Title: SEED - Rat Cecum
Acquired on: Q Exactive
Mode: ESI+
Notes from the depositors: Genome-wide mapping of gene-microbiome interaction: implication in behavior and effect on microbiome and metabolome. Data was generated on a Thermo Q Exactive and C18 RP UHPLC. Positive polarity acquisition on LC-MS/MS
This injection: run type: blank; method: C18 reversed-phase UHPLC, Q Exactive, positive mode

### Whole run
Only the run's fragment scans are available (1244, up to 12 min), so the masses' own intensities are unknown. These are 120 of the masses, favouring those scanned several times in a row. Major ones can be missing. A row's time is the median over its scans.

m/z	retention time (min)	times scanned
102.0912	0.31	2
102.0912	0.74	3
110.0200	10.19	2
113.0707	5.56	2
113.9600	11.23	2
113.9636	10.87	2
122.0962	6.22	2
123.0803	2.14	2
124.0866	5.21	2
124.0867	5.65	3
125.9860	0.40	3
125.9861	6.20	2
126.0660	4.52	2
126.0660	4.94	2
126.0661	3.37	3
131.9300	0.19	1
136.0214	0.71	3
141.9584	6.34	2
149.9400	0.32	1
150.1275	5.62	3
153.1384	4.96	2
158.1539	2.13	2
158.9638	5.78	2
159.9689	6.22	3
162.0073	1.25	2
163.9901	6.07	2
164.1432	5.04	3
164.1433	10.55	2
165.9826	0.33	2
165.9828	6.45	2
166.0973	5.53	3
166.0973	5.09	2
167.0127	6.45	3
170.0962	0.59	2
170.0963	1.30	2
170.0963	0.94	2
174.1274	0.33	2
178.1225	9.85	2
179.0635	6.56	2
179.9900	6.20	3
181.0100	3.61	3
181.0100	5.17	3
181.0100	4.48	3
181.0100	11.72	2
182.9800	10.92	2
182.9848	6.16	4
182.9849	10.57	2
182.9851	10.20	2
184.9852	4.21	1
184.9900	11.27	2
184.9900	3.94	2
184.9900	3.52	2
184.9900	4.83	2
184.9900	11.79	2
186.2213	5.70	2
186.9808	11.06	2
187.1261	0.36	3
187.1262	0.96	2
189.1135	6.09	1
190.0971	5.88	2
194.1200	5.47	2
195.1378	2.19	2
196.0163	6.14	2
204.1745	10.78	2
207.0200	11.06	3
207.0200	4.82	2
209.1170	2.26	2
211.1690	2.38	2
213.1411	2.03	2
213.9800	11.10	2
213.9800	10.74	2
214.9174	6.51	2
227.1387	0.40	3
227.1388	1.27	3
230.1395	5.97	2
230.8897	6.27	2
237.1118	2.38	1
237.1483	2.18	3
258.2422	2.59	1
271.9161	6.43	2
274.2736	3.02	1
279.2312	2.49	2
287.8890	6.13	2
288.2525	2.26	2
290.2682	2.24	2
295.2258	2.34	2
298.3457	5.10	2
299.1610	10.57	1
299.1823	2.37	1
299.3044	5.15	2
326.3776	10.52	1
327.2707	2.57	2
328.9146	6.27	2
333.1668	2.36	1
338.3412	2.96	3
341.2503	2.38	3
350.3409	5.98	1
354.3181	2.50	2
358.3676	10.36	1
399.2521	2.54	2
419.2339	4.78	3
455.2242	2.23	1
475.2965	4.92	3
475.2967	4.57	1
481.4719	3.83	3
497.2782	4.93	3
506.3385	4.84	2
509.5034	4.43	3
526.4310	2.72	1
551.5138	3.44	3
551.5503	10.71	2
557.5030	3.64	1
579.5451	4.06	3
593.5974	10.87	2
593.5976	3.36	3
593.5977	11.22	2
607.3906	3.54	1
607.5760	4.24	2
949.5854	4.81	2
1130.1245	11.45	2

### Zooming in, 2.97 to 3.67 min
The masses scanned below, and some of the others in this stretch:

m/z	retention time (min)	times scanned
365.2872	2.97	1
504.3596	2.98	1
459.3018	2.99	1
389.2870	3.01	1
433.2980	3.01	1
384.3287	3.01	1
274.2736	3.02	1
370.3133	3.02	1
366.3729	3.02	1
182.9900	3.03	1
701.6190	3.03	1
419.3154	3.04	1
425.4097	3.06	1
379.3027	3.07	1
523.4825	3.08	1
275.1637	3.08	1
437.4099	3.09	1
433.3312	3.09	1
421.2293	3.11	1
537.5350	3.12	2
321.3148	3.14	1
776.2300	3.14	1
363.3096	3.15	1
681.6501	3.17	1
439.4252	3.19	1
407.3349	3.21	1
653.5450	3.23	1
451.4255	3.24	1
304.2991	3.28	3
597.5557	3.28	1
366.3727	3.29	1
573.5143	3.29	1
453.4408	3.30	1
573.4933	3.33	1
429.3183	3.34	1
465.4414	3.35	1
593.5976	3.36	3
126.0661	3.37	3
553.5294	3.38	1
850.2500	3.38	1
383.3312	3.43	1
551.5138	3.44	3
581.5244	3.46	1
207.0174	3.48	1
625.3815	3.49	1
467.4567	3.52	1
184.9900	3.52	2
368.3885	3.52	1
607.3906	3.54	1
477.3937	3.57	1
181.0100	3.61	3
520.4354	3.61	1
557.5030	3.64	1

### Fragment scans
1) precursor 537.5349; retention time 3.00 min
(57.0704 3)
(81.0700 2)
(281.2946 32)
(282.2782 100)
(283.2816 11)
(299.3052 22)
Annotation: C34H69N2O2+; most likely C34H68N2O2 as [M+H]+. No structure assigned. Confidence 0.97.
Chance of each structure for C34H68N2O2 [M+H]+: N-[2-(hexadecanoylamino)ethyl]hexadecanamide, CCCCCCCCCCCCCCCC(=O)NCCNC(=O)CCCCCCCCCCCCCCC, p=56%; 2-hexyl-N-[2-(2-hexyldecanoylamino)ethyl]decanamide, CCCCCCCCC(CCCCCC)C(=O)NCCNC(=O)C(CCCCCC)CCCCCCCC, p=4%; not listed, p=40%
Assigned peaks: 299.3052 C18H39N2O+; 282.2782 C18H36NO+; 281.2946 C18H37N2+

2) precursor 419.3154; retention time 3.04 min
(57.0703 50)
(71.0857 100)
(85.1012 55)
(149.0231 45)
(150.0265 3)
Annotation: The ion is C26H43O4+. Confidence 1.00. Class: Benzene and substituted derivatives.
Assigned peaks: 149.0231 C8H5O3+; 85.1012 C6H13+; 71.0857 C5H11+; 57.0703 C4H9+

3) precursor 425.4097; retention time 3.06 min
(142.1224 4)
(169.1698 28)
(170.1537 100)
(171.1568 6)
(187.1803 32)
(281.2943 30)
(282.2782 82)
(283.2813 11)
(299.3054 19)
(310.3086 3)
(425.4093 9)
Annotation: C26H53N2O2+; most likely C26H52N2O2 as [M+H]+. No structure assigned. Confidence 0.99.
Chance of each structure for C26H52N2O2 [M+H]+: CCCCCCCCCCCCCCCC(=O)NCCNC(=O)CCCCCCC (in silico), p=20%; not listed, p=80%
Assigned peaks: 425.4093 precursor; 299.3054 C18H39N2O+; 282.2782 C18H36NO+; 281.2943 C18H37N2+; 187.1803 C10H23N2O+; 170.1537 C10H20NO+; 169.1698 C10H21N2+; 142.1224 C8H16NO+

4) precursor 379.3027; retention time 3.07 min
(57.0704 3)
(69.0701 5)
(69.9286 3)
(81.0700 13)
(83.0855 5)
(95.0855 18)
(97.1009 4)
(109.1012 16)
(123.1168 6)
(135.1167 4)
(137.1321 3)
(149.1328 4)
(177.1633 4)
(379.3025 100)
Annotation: Best ion formula, uncertain: C24H43OS+. Confidence 0.67.
Assigned peaks: 379.3025 precursor; 177.1633 C13H21+; 149.1328 C11H17+; 137.1321 C10H17+; 135.1167 C10H15+; 123.1168 C9H15+; 109.1012 C8H13+; 97.1009 C7H13+; 95.0855 C7H11+; 83.0855 C6H11+; 81.0700 C6H9+; 69.0701 C5H9+; 57.0704 C4H9+

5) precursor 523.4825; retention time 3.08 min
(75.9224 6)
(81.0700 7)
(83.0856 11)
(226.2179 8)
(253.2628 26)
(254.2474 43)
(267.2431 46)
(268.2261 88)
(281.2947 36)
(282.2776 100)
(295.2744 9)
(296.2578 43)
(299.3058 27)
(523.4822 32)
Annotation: The ion is C32H63N2O3+. Confidence 0.93.
Assigned peaks: 523.4822 precursor; 299.3058 C18H39N2O+; 296.2578 C18H34NO2+; 295.2744 C18H35N2O+; 281.2947 C18H37N2+; 268.2261 C16H30NO2+; 267.2431 C16H31N2O+; 254.2474 C16H32NO+; 253.2628 C16H33N2+; 83.0856 C6H11+; 81.0700 C6H9+

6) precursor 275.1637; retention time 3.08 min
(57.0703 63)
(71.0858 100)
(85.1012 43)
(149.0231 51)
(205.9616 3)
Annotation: The ion is C17H23O3+. Confidence 1.00.
Chance of each structure for C17H24O4 [M+H-H2O]+: monoisononyl phthalate, CC(C)CCCCCCOC(=O)c1ccccc1C(=O)O, p=22%; 2-(3,5,5-trimethylhexoxycarbonyl)benzoic acid, CC(CCOC(=O)c1ccccc1C(=O)O)CC(C)(C)C, p=5%; not listed, p=73%
Assigned peaks: 149.0231 C8H5O3+; 85.1012 C6H13+; 71.0858 C5H11+; 57.0703 C4H9+

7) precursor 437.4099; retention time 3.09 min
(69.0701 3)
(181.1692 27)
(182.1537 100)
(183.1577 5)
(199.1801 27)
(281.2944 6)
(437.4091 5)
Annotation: Level 4: C27H52N2O2 | [M+H]+.
Assigned peaks: 437.4091 precursor; 281.2944 C18H37N2+; 199.1801 C11H23N2O+; 182.1537 C11H20NO+; 181.1692 C11H21N2+

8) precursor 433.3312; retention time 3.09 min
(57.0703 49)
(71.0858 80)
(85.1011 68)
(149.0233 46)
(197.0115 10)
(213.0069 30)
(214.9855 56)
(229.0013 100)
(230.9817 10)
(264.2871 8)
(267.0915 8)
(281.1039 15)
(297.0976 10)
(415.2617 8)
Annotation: The ion is C27H45O4+. Confidence 0.94.
Assigned peaks: 149.0233 C8H5O3+; 85.1011 C6H13+; 71.0858 C5H11+; 57.0703 C4H9+

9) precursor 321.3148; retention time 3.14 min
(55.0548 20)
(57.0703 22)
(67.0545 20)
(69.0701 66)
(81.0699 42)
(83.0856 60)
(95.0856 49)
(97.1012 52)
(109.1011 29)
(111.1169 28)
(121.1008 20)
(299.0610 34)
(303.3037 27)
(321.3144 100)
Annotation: The ion is C22H41O+. Confidence 1.00. Class: Fatty Acyls.
Assigned peaks: 321.3144 precursor; 303.3037 C22H39+; 121.1008 C9H13+; 111.1169 C8H15+; 109.1011 C8H13+; 97.1012 C7H13+; 95.0856 C7H11+; 83.0856 C6H11+; 81.0699 C6H9+; 69.0701 C5H9+; 67.0545 C5H7+; 57.0703 C4H9+; 55.0548 C4H7+

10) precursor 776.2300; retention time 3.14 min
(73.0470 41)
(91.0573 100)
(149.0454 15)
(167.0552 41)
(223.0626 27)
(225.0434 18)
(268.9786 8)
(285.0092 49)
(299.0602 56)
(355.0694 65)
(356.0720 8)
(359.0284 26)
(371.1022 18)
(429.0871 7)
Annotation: Reads as siloxane background ion. Confidence 0.95.

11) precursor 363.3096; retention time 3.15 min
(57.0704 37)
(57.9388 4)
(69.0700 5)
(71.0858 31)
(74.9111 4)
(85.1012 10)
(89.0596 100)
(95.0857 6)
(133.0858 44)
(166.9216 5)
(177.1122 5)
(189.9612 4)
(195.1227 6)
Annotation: [M+H]+ of C20H42O5. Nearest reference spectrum 3,6,9,12-Tetraoxatetracosan-1-ol, CCCCCCCCCCCCOCCOCCOCCOCCO; the fit is partial, so an isomer is as likely. Branching and double-bond position are not determined by this spectrum.
Assigned peaks: 195.1227 C8H19O5+; 85.1012 C6H13+; 71.0858 C5H11+; 69.0700 C5H9+; 57.0704 C4H9+

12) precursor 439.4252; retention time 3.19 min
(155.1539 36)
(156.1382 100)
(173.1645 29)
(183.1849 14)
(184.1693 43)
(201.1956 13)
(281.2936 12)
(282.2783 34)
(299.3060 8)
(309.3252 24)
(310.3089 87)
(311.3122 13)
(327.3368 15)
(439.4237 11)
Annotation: C27H55N2O2+; most likely C27H54N2O2 as [M+H]+. No structure assigned. Confidence 0.99.
Assigned peaks: 439.4237 precursor; 327.3368 C20H43N2O+; 310.3089 C20H40NO+; 309.3252 C20H41N2+; 299.3060 C18H39N2O+; 282.2783 C18H36NO+; 201.1956 C11H25N2O+; 184.1693 C11H22NO+; 183.1849 C11H23N2+; 173.1645 C9H21N2O+; 156.1382 C9H18NO+; 155.1539 C9H19N2+

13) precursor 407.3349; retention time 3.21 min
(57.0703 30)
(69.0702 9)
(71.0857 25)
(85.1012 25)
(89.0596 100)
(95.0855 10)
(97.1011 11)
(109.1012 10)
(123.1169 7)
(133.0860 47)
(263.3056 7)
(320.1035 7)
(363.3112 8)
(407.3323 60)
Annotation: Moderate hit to Laureth-5, OCCOCCOCCOCCOCCOCCCCCCCCCCCC; C22H46O6 as [M+H]+. The formula is firmer than the structure. The spectrum does not place double bonds or branches.
Assigned peaks: 407.3323 precursor; 97.1011 C7H13+; 85.1012 C6H13+; 71.0857 C5H11+; 69.0702 C5H9+; 57.0703 C4H9+

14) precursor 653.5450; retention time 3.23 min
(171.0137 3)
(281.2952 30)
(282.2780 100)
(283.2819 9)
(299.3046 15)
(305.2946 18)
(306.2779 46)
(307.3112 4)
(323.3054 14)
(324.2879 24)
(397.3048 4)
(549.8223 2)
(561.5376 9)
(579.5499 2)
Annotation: C38H73N2O6+; most likely C38H72N2O6 as [M+H]+. No structure assigned. Confidence 0.75.
Assigned peaks: 397.3048 C22H41N2O4+; 323.3054 C20H39N2O+; 306.2779 C20H36NO+; 305.2946 C20H37N2+; 299.3046 C18H39N2O+; 282.2780 C18H36NO+; 281.2952 C18H37N2+

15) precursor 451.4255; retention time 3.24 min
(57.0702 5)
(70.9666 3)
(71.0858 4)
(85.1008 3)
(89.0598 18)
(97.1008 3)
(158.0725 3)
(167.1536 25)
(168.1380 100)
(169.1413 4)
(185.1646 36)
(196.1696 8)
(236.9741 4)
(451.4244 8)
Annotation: The ion is C28H55N2O2+. Confidence 0.98.
Assigned peaks: 451.4244 precursor; 196.1696 C12H22NO+; 185.1646 C10H21N2O+; 168.1380 C10H18NO+; 167.1536 C10H19N2+; 57.0702 C4H9+

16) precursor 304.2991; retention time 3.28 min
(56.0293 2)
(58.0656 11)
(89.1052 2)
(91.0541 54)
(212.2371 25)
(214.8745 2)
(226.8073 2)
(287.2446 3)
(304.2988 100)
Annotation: Benzododecinium, CCCCCCCCCCCC[N+](C)(C)Cc1ccccc1 or a close isomer (C21H38N, [M]+). Confidence 0.95.
Chance of each structure for C21H38N [M]+: Benzododecinium, CCCCCCCCCCCC[N+](C)(C)Cc1ccccc1, p=48%; not listed, p=52%
Assigned peaks: 304.2988 precursor; 212.2371 C14H30N+; 91.0541 C7H7+; 58.0656 C3H8N+

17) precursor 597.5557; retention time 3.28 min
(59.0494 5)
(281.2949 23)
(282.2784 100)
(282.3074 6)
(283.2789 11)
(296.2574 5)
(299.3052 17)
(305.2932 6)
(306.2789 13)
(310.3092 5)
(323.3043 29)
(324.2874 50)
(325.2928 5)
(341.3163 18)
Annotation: C36H73N2O4+; most likely C36H72N2O4 as [M+H]+. No structure assigned. Confidence 0.71.
Assigned peaks: 341.3163 C20H41N2O2+; 323.3043 C20H39N2O+; 310.3092 C20H40NO+; 306.2789 C20H36NO+; 299.3052 C18H39N2O+; 296.2574 C18H34NO2+; 282.2784 C18H36NO+; 281.2949 C18H37N2+; 59.0494 C3H7O+

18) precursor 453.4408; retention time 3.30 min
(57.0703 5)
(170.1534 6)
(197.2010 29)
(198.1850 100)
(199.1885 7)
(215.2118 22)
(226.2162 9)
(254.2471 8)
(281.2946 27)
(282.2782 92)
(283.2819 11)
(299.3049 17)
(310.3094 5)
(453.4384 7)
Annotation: C28H57N2O2+; most likely C28H56N2O2 as [M+H]+. No structure assigned. Confidence 0.98.
Chance of each structure for C28H56N2O2 [M+H]+: CCCCCCCCCCCCCCCC(=O)NCCNC(=O)CCCCCCCCC (in silico), p=21%; not listed, p=79%
Assigned peaks: 453.4384 precursor; 310.3094 C20H40NO+; 299.3049 C18H39N2O+; 282.2782 C18H36NO+; 281.2946 C18H37N2+; 254.2471 C16H32NO+; 226.2162 C14H28NO+; 215.2118 C12H27N2O+; 198.1850 C12H24NO+; 197.2010 C12H25N2+; 170.1534 C10H20NO+; 57.0703 C4H9+

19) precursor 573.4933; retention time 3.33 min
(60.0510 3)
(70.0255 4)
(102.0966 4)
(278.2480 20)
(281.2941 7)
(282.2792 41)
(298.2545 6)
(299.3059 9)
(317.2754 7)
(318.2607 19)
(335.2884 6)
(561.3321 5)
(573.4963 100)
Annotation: Best ion formula, uncertain: C34H66N2NaO3+. Another ion of the same compound would help confirm this. Confidence 0.64.
Assigned peaks: 573.4963 precursor; 299.3059 C18H39N2O+; 282.2792 C18H36NO+; 281.2941 C18H37N2+; 278.2480 C18H32NO+; 70.0255 CH5NNaO+

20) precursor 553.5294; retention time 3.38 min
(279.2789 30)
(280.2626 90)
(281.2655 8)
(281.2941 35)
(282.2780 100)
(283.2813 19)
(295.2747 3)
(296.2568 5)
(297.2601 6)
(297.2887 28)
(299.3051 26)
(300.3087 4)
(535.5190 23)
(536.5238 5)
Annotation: C34H69N2O3+; most likely C34H68N2O3 as [M+H]+. No structure assigned. Confidence 0.96.
Assigned peaks: 535.5190 C34H67N2O2+; 299.3051 C18H39N2O+; 297.2887 C18H37N2O+; 282.2780 C18H36NO+; 281.2941 C18H37N2+; 280.2626 C18H34NO+; 279.2789 C18H35N2+

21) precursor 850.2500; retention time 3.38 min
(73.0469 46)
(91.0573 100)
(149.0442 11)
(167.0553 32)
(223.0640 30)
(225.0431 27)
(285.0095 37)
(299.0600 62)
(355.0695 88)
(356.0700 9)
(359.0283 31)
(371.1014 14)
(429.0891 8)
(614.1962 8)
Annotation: Reads as siloxane background ion. Confidence 0.95.

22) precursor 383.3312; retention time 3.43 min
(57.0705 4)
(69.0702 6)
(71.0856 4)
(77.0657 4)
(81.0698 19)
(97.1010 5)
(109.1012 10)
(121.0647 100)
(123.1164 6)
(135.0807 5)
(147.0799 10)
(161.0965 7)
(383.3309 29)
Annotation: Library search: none. Candidate ion formulas, none certain: C27H43O+, score 0.77. Under C27H43O+: assigned product ions: 161.0965 C11H13O+, 147.0799 C10H11O+, 135.0807 C9H11O+, 123.1164 C9H15+, 121.0647 C8H9O+, 109.1012 C8H13+, 97.1010 C7H13+, 81.0698 C6H9+, 69.0702 C5H9+.

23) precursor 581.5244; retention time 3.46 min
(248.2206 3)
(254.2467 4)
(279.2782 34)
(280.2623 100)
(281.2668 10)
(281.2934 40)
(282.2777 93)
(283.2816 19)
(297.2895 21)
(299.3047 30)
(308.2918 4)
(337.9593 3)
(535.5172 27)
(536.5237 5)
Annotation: Best ion formula, uncertain: C35H69N2O4+. Confidence 0.72.
Assigned peaks: 535.5172 C34H67N2O2+; 299.3047 C18H39N2O+; 297.2895 C18H37N2O+; 282.2777 C18H36NO+; 280.2623 C18H34NO+; 279.2782 C18H35N2+; 254.2467 C16H32NO+

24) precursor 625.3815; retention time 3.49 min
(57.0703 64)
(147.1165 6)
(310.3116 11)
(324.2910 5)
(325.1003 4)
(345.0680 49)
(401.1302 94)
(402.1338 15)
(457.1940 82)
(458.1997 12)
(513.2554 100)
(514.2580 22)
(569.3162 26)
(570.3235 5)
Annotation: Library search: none. Formula: undetermined. By mass alone: 147.1165 C11H15+, 57.0703 C4H9+.

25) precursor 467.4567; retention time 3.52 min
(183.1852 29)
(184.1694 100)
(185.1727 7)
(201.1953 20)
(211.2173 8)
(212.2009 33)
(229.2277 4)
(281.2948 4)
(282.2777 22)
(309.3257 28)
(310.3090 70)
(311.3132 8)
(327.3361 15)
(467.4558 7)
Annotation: C29H59N2O2+; most likely C29H58N2O2 as [M+H]+. No structure assigned. Confidence 0.99.
Chance of each structure for C29H58N2O2 [M+H]+: N-[2-(nonanoylamino)ethyl]octadecanamide, CCCCCCCCCCCCCCCCCC(=O)NCCNC(=O)CCCCCCCC, p=39%; not listed, p=61%
Assigned peaks: 467.4558 precursor; 327.3361 C20H43N2O+; 310.3090 C20H40NO+; 309.3257 C20H41N2+; 282.2777 C18H36NO+; 229.2277 C13H29N2O+; 212.2009 C13H26NO+; 211.2173 C13H27N2+; 201.1953 C11H25N2O+; 184.1694 C11H22NO+; 183.1852 C11H23N2+

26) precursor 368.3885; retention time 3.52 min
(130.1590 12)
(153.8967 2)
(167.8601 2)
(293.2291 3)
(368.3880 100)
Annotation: The ion is C24H50NO+. Confidence 0.94.
Chance of each structure for C24H49NO [M+H]+: N-octylhexadecanamide, CCCCCCCCCCCCCCCC(=O)NCCCCCCCC, p=14%; 14-methyl-N-octylpentadecanamide, CCCCCCCCNC(=O)CCCCCCCCCCCCC(C)C, p=6%; not listed, p=80%
Assigned peaks: 368.3880 precursor; 130.1590 C8H20N+

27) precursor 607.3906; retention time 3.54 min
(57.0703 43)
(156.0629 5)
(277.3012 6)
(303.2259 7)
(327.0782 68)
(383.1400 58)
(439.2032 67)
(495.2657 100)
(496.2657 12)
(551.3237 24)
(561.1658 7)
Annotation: C38H56O4P+; most likely C38H55O4P as [M+H]+. No structure assigned. Confidence 0.97.
Chance of each structure for C38H55O4P [M+H]+: CC(C)(C)c1ccc(OP(=O)(Oc2ccc(C(C)(C)C)cc2C(C)(C)C)Oc2ccc(C(C)(C)C)cc2C(C)(C)C)cc1 (in silico), p=15%; (2-tert-butylphenyl) bis(2,4-ditert-butylphenyl) phosphate, CC(C)(C)c1ccc(OP(=O)(Oc2ccccc2C(C)(C)C)Oc2ccc(C(C)(C)C)cc2C(C)(C)C)c(C(C)(C)C)c1, p=14%; not listed, p=71%
Assigned peaks: 495.2657 C30H40O4P+; 439.2032 C26H32O4P+; 383.1400 C22H24O4P+; 327.0782 C18H16O4P+; 57.0703 C4H9+

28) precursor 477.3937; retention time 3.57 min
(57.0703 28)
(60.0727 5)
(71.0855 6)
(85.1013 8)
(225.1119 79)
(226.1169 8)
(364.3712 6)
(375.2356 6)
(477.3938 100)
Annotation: Best ion formula, uncertain: C30H53O4+. Confidence 0.68.
Assigned peaks: 477.3938 precursor; 225.1119 C12H17O4+; 85.1013 C6H13+; 71.0855 C5H11+; 57.0703 C4H9+

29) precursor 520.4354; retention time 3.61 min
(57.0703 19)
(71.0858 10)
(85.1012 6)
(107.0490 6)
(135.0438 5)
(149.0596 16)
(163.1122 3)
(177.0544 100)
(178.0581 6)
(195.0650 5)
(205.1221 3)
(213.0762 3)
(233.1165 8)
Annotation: C32H58NO4+; most likely C32H54O4 as [M+NH4]+. No structure assigned. Confidence 0.95.
Assigned peaks: 233.1165 C14H17O3+; 195.0650 C10H11O4+; 177.0544 C10H9O3+; 149.0596 C9H9O2+; 135.0438 C8H7O2+; 107.0490 C7H7O+; 85.1012 C6H13+; 71.0858 C5H11+; 57.0703 C4H9+

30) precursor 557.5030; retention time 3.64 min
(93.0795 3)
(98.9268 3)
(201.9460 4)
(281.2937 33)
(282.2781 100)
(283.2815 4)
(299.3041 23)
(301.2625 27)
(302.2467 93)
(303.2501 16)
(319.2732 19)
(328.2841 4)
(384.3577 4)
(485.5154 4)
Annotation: C36H65N2O2+; most likely C36H64N2O2 as [M+H]+. No structure assigned. Confidence 0.91.
Assigned peaks: 319.2732 C20H35N2O+; 302.2467 C20H32NO+; 301.2625 C20H33N2+; 299.3041 C18H39N2O+; 282.2781 C18H36NO+; 281.2937 C18H37N2+

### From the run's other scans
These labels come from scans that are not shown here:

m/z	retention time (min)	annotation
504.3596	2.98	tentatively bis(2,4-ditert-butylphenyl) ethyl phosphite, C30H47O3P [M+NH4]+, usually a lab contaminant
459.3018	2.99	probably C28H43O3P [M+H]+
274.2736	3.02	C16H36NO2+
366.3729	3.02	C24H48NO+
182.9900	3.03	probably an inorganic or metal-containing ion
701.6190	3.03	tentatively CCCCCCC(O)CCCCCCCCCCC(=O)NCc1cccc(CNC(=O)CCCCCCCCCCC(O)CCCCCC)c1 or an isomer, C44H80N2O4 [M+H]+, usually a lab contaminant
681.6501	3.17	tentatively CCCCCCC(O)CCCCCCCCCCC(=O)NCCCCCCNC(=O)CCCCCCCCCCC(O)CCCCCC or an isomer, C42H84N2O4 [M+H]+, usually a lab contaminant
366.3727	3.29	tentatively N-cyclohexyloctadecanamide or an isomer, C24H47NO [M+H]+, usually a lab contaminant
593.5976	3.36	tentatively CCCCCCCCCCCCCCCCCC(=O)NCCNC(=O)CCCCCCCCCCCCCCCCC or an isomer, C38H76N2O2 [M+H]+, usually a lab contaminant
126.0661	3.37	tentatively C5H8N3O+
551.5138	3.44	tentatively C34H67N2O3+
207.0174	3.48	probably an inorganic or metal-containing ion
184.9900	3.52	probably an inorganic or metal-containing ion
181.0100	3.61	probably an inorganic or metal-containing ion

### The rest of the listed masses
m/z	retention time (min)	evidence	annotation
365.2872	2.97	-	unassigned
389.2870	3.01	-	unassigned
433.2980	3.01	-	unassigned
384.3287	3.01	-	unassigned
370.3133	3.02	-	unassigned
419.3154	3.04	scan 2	C26H43O4+
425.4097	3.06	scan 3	probably C26H52N2O2 [M+H]+
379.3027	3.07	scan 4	tentatively C24H43OS+
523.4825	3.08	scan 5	C32H63N2O3+
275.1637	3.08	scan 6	C17H23O3+
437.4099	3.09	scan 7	probably C27H52N2O2 [M+H]+
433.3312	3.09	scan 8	C27H45O4+
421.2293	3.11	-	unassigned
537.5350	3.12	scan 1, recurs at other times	probably C34H68N2O2 [M+H]+ (perhaps background, or a peak's tail)
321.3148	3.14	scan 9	C22H41O+
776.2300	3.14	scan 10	probably a siloxane background ion
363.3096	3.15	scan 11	tentatively 3,6,9,12-Tetraoxatetracosan-1-ol or an isomer, C20H42O5 [M+H]+, usually a lab contaminant
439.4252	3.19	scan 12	probably C27H54N2O2 [M+H]+
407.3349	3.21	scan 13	tentatively Laureth-5 or an isomer, C22H46O6 [M+H]+, usually a lab contaminant
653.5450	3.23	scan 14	probably C38H72N2O6 [M+H]+
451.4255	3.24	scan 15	C28H55N2O2+
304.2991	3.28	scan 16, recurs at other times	Benzododecinium or an isomer, C21H38N [M]+, usually a lab contaminant (perhaps background, or a peak's tail)
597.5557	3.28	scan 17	probably C36H72N2O4 [M+H]+
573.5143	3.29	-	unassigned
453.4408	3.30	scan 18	probably C28H56N2O2 [M+H]+
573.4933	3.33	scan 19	tentatively C34H66N2NaO3+
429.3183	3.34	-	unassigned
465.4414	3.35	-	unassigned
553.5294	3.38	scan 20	probably C34H68N2O3 [M+H]+
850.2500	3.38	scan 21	probably a siloxane background ion
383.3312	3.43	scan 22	unassigned
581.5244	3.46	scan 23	tentatively C35H69N2O4+
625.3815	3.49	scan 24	unassigned
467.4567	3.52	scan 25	probably C29H58N2O2 [M+H]+
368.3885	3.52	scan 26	C24H50NO+
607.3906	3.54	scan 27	probably C38H55O4P [M+H]+
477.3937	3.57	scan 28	tentatively C30H53O4+
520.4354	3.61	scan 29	probably C32H54O4 [M+NH4]+
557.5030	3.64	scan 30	probably C36H64N2O2 [M+H]+